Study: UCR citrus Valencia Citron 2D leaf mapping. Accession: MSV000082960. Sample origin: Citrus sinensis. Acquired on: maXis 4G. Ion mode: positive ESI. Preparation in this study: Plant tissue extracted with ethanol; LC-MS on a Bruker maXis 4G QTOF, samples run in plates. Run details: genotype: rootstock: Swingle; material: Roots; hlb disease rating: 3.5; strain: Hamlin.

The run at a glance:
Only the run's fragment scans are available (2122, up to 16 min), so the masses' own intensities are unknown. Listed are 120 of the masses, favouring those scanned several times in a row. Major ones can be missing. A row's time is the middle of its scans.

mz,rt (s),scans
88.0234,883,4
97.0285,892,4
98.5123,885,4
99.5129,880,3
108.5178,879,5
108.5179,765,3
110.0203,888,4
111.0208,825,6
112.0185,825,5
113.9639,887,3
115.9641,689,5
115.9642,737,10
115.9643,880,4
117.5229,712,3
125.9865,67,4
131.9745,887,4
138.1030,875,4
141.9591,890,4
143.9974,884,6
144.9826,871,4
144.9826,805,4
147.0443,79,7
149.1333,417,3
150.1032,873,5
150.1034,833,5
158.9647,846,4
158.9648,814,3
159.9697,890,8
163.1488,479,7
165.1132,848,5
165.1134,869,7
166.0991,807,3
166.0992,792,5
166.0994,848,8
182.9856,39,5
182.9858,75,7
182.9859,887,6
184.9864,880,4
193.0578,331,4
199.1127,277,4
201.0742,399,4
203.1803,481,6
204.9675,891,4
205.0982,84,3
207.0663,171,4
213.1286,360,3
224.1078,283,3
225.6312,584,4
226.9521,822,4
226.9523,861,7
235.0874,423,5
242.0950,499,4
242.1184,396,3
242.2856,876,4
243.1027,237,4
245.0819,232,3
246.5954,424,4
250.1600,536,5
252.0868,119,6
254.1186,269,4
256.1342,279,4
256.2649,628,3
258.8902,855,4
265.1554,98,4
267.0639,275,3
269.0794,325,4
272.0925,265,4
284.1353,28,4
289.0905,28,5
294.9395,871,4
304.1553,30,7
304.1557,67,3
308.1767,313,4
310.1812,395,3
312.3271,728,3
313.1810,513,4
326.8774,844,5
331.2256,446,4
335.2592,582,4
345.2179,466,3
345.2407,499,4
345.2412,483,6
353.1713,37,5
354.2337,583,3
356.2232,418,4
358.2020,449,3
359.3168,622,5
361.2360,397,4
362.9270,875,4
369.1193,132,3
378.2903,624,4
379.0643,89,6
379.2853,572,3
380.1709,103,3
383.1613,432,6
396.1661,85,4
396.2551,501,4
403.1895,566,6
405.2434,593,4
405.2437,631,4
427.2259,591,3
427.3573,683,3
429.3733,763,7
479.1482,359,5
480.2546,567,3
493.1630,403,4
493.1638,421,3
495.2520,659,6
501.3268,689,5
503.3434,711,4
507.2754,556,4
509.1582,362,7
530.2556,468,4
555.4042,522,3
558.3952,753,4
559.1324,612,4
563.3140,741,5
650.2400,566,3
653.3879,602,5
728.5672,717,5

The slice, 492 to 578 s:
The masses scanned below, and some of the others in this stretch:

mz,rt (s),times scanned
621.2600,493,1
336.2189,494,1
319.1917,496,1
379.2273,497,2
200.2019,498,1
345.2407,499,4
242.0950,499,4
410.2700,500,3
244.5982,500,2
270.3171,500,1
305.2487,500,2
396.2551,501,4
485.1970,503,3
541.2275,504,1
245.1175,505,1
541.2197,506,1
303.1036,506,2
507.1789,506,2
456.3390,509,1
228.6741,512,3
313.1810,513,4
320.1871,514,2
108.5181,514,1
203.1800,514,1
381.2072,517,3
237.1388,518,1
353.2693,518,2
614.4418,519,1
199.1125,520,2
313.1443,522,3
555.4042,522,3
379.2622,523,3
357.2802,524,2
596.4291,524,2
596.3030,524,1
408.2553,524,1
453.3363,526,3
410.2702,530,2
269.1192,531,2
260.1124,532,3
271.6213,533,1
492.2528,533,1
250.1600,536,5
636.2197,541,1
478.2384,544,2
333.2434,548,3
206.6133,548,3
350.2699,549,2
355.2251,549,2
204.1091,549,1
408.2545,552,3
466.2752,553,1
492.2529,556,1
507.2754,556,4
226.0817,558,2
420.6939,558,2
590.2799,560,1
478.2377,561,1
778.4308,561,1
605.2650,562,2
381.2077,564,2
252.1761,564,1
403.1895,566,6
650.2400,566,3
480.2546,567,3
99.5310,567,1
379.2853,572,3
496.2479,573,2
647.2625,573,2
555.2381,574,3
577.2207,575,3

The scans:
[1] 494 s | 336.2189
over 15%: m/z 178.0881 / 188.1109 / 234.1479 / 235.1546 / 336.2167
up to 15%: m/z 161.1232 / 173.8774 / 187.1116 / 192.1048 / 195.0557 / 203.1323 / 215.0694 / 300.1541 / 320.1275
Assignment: The ion is C19H30NO4+. A better scan would help confirm this.

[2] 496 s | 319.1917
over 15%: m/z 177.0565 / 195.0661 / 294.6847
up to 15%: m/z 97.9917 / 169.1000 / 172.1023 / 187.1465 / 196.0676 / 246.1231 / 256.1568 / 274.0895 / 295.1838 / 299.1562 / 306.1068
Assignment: Likely formula C19H26O4 ([M+H]+, ion C19H27O4+). A better scan would help confirm this.
Candidates for C19H26O4 [M+H]+, with the chance of each:
COc1cc(O)c(CC=C(C)CCC=C(C)C)c(O)c1C(C)=O: 0.08
CCc1cc(O)c(CC=C(C)CCC=C(C)C)c(O)c1C(=O)O: 0.03
not listed: 0.89
Peaks:
169.1000: C13H13+
187.1465: C14H19+
195.0661: C10H11O4+

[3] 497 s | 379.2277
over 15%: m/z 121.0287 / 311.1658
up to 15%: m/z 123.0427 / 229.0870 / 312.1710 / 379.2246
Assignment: Tentative composition C25H31O3+. This ion alone may not settle the call.
Peaks:
121.0287: C7H5O2+
311.1658: C20H23O3+
379.2246: C25H31O3+ precursor

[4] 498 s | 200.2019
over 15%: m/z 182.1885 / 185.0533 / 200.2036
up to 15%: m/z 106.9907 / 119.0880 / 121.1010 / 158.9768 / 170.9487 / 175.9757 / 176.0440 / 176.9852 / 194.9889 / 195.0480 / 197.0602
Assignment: No annotation.

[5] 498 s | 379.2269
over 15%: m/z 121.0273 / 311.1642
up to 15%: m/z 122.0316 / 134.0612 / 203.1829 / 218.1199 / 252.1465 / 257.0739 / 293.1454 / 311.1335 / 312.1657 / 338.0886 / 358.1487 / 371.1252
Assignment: Tentative composition C25H31O3+. This ion alone may not settle the call.
Peaks:
121.0273: C7H5O2+
311.1642: C20H23O3+

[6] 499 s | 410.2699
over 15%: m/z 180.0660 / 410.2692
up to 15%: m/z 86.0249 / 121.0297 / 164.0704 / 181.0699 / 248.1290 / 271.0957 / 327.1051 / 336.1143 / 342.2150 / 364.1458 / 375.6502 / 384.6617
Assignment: Ranked ion formulas (unconfirmed): C26H36NO3+ 0.44.

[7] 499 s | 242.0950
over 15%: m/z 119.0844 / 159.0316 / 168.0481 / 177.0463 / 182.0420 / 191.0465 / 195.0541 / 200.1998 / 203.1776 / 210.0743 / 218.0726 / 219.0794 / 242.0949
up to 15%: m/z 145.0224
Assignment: Unknown.

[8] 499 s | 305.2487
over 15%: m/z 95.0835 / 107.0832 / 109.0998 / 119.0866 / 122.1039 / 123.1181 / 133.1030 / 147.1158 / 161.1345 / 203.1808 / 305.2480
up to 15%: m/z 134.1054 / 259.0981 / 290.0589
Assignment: Tentative composition C20H33O2+.
Peaks:
109.0998: C8H13+
119.0866: C9H11+
123.1181: C9H15+
147.1158: C11H15+
203.1808: C15H23+
305.2480: C20H33O2+ precursor

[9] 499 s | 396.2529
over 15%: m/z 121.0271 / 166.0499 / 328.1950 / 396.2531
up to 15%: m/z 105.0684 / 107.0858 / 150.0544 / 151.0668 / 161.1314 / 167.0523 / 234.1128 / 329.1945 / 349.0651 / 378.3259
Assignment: Tentative composition C25H34NO3+. A better scan would help confirm this.
Peaks:
105.0684: C8H9+
107.0858: C8H11+
121.0271: C7H5O2+
150.0544: C8H8NO2+
161.1314: C12H17+
166.0499: C8H8NO3+
234.1128: C13H16NO3+
396.2531: C25H34NO3+ precursor

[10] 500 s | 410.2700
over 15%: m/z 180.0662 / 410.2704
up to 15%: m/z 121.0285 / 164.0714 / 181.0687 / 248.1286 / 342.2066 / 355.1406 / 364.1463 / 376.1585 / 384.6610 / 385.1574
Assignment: Ranked ion formulas (unconfirmed): C23H40NO3S+ 0.11.

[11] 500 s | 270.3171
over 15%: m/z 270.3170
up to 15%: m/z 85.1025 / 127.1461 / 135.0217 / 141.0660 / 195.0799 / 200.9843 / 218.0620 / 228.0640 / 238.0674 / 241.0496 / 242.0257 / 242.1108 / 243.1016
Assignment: Tentative composition C18H40N+. A better scan would help confirm this.

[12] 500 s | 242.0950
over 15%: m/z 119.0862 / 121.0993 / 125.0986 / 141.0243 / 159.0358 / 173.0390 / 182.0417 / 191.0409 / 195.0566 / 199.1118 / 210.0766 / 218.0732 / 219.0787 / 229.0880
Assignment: Low-mass fragments fit 119.0862 C9H11+.

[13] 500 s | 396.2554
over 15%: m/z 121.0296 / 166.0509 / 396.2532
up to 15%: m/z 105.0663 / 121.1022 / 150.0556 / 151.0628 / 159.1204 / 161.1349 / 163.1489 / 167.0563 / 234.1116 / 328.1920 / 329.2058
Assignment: Tentative composition C25H34NO3+.
Peaks:
121.0296: C7H5O2+
121.1022: C9H13+
150.0556: C8H8NO2+
163.1489: C12H19+
166.0509: C8H8NO3+
234.1116: C13H16NO3+
328.1920: C20H26NO3+
396.2532: C25H34NO3+ precursor

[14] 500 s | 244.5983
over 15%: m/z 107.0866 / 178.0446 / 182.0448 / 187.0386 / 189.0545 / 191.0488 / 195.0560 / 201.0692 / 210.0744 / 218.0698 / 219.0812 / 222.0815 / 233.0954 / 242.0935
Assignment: Unknown.

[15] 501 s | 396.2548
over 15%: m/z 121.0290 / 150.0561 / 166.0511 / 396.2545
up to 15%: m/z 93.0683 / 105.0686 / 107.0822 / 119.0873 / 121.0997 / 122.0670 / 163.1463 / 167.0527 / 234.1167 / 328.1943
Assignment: Likely formula C25H33NO3 ([M+H]+, ion C25H34NO3+). A better scan would help confirm this.
Peaks:
93.0683: C7H9+
105.0686: C8H9+
121.0290: C7H5O2+
121.0997: C9H13+
150.0561: C8H8NO2+
166.0511: C8H8NO3+
396.2545: C25H34NO3+ precursor

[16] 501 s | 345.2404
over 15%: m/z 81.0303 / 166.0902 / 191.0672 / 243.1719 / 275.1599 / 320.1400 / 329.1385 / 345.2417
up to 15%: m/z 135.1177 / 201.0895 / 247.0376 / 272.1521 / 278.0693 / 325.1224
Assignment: Tentative composition C22H33O3+. A better scan would help confirm this. Much of the strong signal is not assigned to this ion.

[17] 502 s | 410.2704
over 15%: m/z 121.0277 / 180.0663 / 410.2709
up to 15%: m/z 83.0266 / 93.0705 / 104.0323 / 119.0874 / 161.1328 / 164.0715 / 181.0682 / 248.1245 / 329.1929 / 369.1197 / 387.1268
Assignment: Low-mass fragments fit 161.1328 C12H17+, 93.0705 C7H9+.

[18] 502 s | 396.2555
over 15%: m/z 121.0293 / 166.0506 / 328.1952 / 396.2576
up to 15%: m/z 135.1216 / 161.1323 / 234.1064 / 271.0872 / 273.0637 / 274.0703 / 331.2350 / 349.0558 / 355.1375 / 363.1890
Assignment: Losses from the precursor: C5H8 to 328.1952. Low-mass fragments fit 161.1323 C12H17+. Ranked ion formulas (unconfirmed): C22H38NO3S+ 0.08.

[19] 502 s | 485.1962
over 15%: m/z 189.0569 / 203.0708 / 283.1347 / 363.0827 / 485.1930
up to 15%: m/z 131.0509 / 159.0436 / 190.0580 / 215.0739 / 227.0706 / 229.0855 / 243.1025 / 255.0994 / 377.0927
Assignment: Tentative composition C30H29O6+. A better scan would help confirm this.

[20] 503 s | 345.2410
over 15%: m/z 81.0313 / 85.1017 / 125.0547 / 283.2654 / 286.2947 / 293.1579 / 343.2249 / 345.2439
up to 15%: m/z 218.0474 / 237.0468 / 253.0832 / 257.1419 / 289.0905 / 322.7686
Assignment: Tentative composition C22H33O3+. A better scan would help confirm this. Much of the strong signal is not assigned to this ion.

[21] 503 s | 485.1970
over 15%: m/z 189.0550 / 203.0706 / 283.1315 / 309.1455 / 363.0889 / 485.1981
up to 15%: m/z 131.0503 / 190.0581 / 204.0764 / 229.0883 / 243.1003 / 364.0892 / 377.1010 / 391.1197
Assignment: Likely formula C30H28O6 ([M+H]+, ion C30H29O6+). Likely class: Coumarins and derivatives.
Peaks:
131.0503: C9H7O+
189.0550: C11H9O3+
203.0706: C12H11O3+
243.1003: C15H15O3+
283.1315: C18H19O3+
309.1455: C20H21O3+
363.0889: C21H15O6+
377.1010: C22H17O6+
391.1197: C23H19O6+
485.1981: C30H29O6+ precursor

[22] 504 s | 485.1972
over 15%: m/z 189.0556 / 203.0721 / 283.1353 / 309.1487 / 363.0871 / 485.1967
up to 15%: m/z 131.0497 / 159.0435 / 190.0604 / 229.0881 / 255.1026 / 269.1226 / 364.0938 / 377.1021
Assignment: Likely formula C30H28O6 ([M+H]+, ion C30H29O6+). Likely class: Coumarins and derivatives.
Peaks:
131.0497: C9H7O+
159.0435: C10H7O2+
189.0556: C11H9O3+
255.1026: C16H15O3+
309.1487: C20H21O3+
363.0871: C21H15O6+
377.1021: C22H17O6+
485.1967: C30H29O6+ precursor

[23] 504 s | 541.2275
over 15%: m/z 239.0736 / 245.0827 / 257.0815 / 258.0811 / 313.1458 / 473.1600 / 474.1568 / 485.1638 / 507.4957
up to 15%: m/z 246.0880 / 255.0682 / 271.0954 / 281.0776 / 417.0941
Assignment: Likely formula C33H32O7 ([M+H]+, ion C33H33O7+). Likely class: Coumarins and derivatives.
Peaks:
245.0827: C14H13O4+
257.0815: C15H13O4+
271.0954: C16H15O4+
313.1458: C19H21O4+
417.0941: C24H17O7+
473.1600: C28H25O7+

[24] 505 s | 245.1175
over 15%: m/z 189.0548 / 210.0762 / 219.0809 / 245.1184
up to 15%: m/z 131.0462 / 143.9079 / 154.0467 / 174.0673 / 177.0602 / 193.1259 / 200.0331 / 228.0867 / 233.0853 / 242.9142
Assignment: [M+H]+ of C15H16O3; a weak lead is Osthole, COc1ccc2ccc(=O)oc2c1CC=C(C)C or something close to it.

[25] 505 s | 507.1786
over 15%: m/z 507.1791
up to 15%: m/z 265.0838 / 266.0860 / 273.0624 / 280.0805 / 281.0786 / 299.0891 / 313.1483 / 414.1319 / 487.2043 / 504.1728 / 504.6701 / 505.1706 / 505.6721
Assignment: Elutes with scan 21, and the two masses fit one molecule, C30H28O6, as [M+H]+ there and [M+Na]+ here. The ion is then C30H28NaO6+.

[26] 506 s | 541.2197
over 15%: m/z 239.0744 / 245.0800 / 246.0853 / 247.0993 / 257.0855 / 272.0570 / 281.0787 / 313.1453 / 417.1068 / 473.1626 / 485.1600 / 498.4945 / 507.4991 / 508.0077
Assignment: The ion is C33H33O7+. A better scan would help confirm this. Much of the strong signal is not assigned to this ion.

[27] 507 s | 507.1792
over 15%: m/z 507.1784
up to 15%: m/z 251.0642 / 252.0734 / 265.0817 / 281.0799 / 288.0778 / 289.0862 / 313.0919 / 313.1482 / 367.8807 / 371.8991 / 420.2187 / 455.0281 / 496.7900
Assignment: Appears at about the same time as scan 21, and the two masses fit one molecule, C30H28O6, as [M+H]+ there and [M+Na]+ here. The ion is then C30H28NaO6+.

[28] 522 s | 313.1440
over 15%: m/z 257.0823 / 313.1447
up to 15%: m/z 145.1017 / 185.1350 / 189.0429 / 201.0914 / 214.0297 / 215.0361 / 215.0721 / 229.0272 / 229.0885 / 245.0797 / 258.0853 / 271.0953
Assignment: Likely formula C19H20O4 ([M+H]+, ion C19H21O4+).
Peaks:
145.1017: C11H13+
201.0914: C13H13O2+
245.0797: C14H13O4+
257.0823: C15H13O4+
271.0953: C16H15O4+
313.1447: C19H21O4+ precursor

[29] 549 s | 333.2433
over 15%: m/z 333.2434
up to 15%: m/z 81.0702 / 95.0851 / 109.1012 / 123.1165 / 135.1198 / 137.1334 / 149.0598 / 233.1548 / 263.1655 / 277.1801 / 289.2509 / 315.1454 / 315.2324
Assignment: The ion is C21H33O3+.
Peaks:
81.0702: C6H9+
95.0851: C7H11+
109.1012: C8H13+
123.1165: C9H15+
137.1334: C10H17+
149.0598: C9H9O2+
233.1548: C15H21O2+
263.1655: C16H23O3+
277.1801: C17H25O3+
289.2509: C20H33O+
315.2324: C21H31O2+
333.2434: C21H33O3+ precursor

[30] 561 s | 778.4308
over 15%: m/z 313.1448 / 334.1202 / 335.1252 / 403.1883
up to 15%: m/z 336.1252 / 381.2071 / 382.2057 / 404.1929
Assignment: Likely formula C24H28O4 ([2M+NH4]+, ion C48H60NO8+). Likely class: Coumarins and derivatives. This ion alone may not settle the call.
Peaks:
313.1448: C19H21O4+
334.1202: C24H16NO+
335.1252: C21H19O4+
381.2071: C24H29O4+
403.1883: C26H27O4+

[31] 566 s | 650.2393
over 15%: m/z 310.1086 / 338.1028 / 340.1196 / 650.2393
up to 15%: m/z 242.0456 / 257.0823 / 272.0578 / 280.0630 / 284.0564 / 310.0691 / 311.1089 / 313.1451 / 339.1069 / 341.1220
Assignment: The ion is C38H36NO9+.
Peaks:
242.0456: C13H8NO4+
257.0823: C15H13O4+
284.0564: C15H10NO5+
310.0691: C17H12NO5+
310.1086: C18H16NO4+
311.1089: C22H15O2+
313.1451: C19H21O4+
338.1028: C19H16NO5+
340.1196: C19H18NO5+
650.2393: C38H36NO9+ precursor

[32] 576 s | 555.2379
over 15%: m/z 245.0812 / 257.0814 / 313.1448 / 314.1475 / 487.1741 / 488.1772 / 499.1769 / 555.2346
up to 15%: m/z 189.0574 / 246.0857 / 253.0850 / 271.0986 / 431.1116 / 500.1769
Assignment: Likely formula C34H34O7 ([M+H]+, ion C34H35O7+).
Peaks:
245.0812: C14H13O4+
253.0850: C16H13O3+
257.0814: C15H13O4+
271.0986: C16H15O4+
313.1448: C19H21O4+
431.1116: C25H19O7+
487.1741: C29H27O7+
499.1769: C30H27O7+
555.2346: C34H35O7+ precursor

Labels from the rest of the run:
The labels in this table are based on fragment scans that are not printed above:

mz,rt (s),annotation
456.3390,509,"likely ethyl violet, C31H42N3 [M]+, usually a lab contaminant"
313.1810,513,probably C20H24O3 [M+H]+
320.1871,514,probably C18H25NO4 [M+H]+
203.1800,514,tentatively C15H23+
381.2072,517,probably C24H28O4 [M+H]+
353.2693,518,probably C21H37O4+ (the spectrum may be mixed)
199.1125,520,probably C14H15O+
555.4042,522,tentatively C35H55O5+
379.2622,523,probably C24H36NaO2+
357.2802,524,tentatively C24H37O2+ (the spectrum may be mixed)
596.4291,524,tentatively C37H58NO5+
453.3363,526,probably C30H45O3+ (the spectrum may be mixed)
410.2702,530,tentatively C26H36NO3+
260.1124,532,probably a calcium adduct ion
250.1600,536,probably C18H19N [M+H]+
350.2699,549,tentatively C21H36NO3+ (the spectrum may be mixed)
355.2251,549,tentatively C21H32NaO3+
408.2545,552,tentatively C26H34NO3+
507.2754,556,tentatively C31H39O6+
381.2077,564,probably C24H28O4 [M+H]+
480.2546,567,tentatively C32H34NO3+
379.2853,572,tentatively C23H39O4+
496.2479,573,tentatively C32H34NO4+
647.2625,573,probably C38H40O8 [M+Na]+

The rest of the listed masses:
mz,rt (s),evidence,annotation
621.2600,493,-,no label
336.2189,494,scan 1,probably C19H30NO4+
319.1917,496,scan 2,probably C19H26O4 [M+H]+
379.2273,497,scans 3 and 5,tentatively C25H31O3+
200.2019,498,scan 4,no label
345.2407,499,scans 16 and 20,tentatively C22H33O3+ (the spectrum may be mixed)
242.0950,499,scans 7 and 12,no label
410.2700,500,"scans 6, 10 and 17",no label
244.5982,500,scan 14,no label
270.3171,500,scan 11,tentatively C18H40N+
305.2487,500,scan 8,tentatively C20H33O2+
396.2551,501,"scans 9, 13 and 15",probably C25H33NO3 [M+H]+
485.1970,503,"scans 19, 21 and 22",probably C30H28O6 [M+H]+
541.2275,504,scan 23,probably C33H32O7 [M+H]+
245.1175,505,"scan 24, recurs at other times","tentatively Osthole or an isomer, C15H16O3 [M+H]+ (perhaps background, or a peak's tail)"
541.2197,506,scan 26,probably C33H33O7+ (the spectrum may be mixed)
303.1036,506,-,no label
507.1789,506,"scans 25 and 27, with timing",probably [M+Na]+ of the molecule that gives 485.1970 (C30H28O6)
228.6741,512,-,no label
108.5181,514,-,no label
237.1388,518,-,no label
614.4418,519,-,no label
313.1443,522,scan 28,probably C19H20O4 [M+H]+
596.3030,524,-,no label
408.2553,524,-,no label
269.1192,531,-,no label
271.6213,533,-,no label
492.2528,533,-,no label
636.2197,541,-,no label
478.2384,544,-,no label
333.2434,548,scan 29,C21H33O3+
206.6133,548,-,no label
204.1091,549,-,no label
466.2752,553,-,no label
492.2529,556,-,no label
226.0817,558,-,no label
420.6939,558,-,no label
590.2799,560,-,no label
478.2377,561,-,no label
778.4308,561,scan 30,probably C24H28O4 [2M+NH4]+
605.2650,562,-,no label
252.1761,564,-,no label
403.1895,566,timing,probably [M+Na]+ of the molecule that gives 381.2077 (C24H28O4)
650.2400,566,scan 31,C38H36NO9+
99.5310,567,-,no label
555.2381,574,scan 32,probably C34H34O7 [M+H]+
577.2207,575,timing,probably [M+Na]+ of the molecule that gives 555.2381 (C34H34O7)

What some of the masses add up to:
- At 503 s, 2 masses probably come from one molecule, C30H28O6: 485.1970 [M+H]+ and 507.1789 [M+Na]+.
- At 564 s, 2 masses probably come from one molecule, C24H28O4: 381.2077 [M+H]+ and 403.1895 [M+Na]+.
- At 574 s, 2 masses probably come from one molecule, C34H34O7: 555.2381 [M+H]+ and 577.2207 [M+Na]+.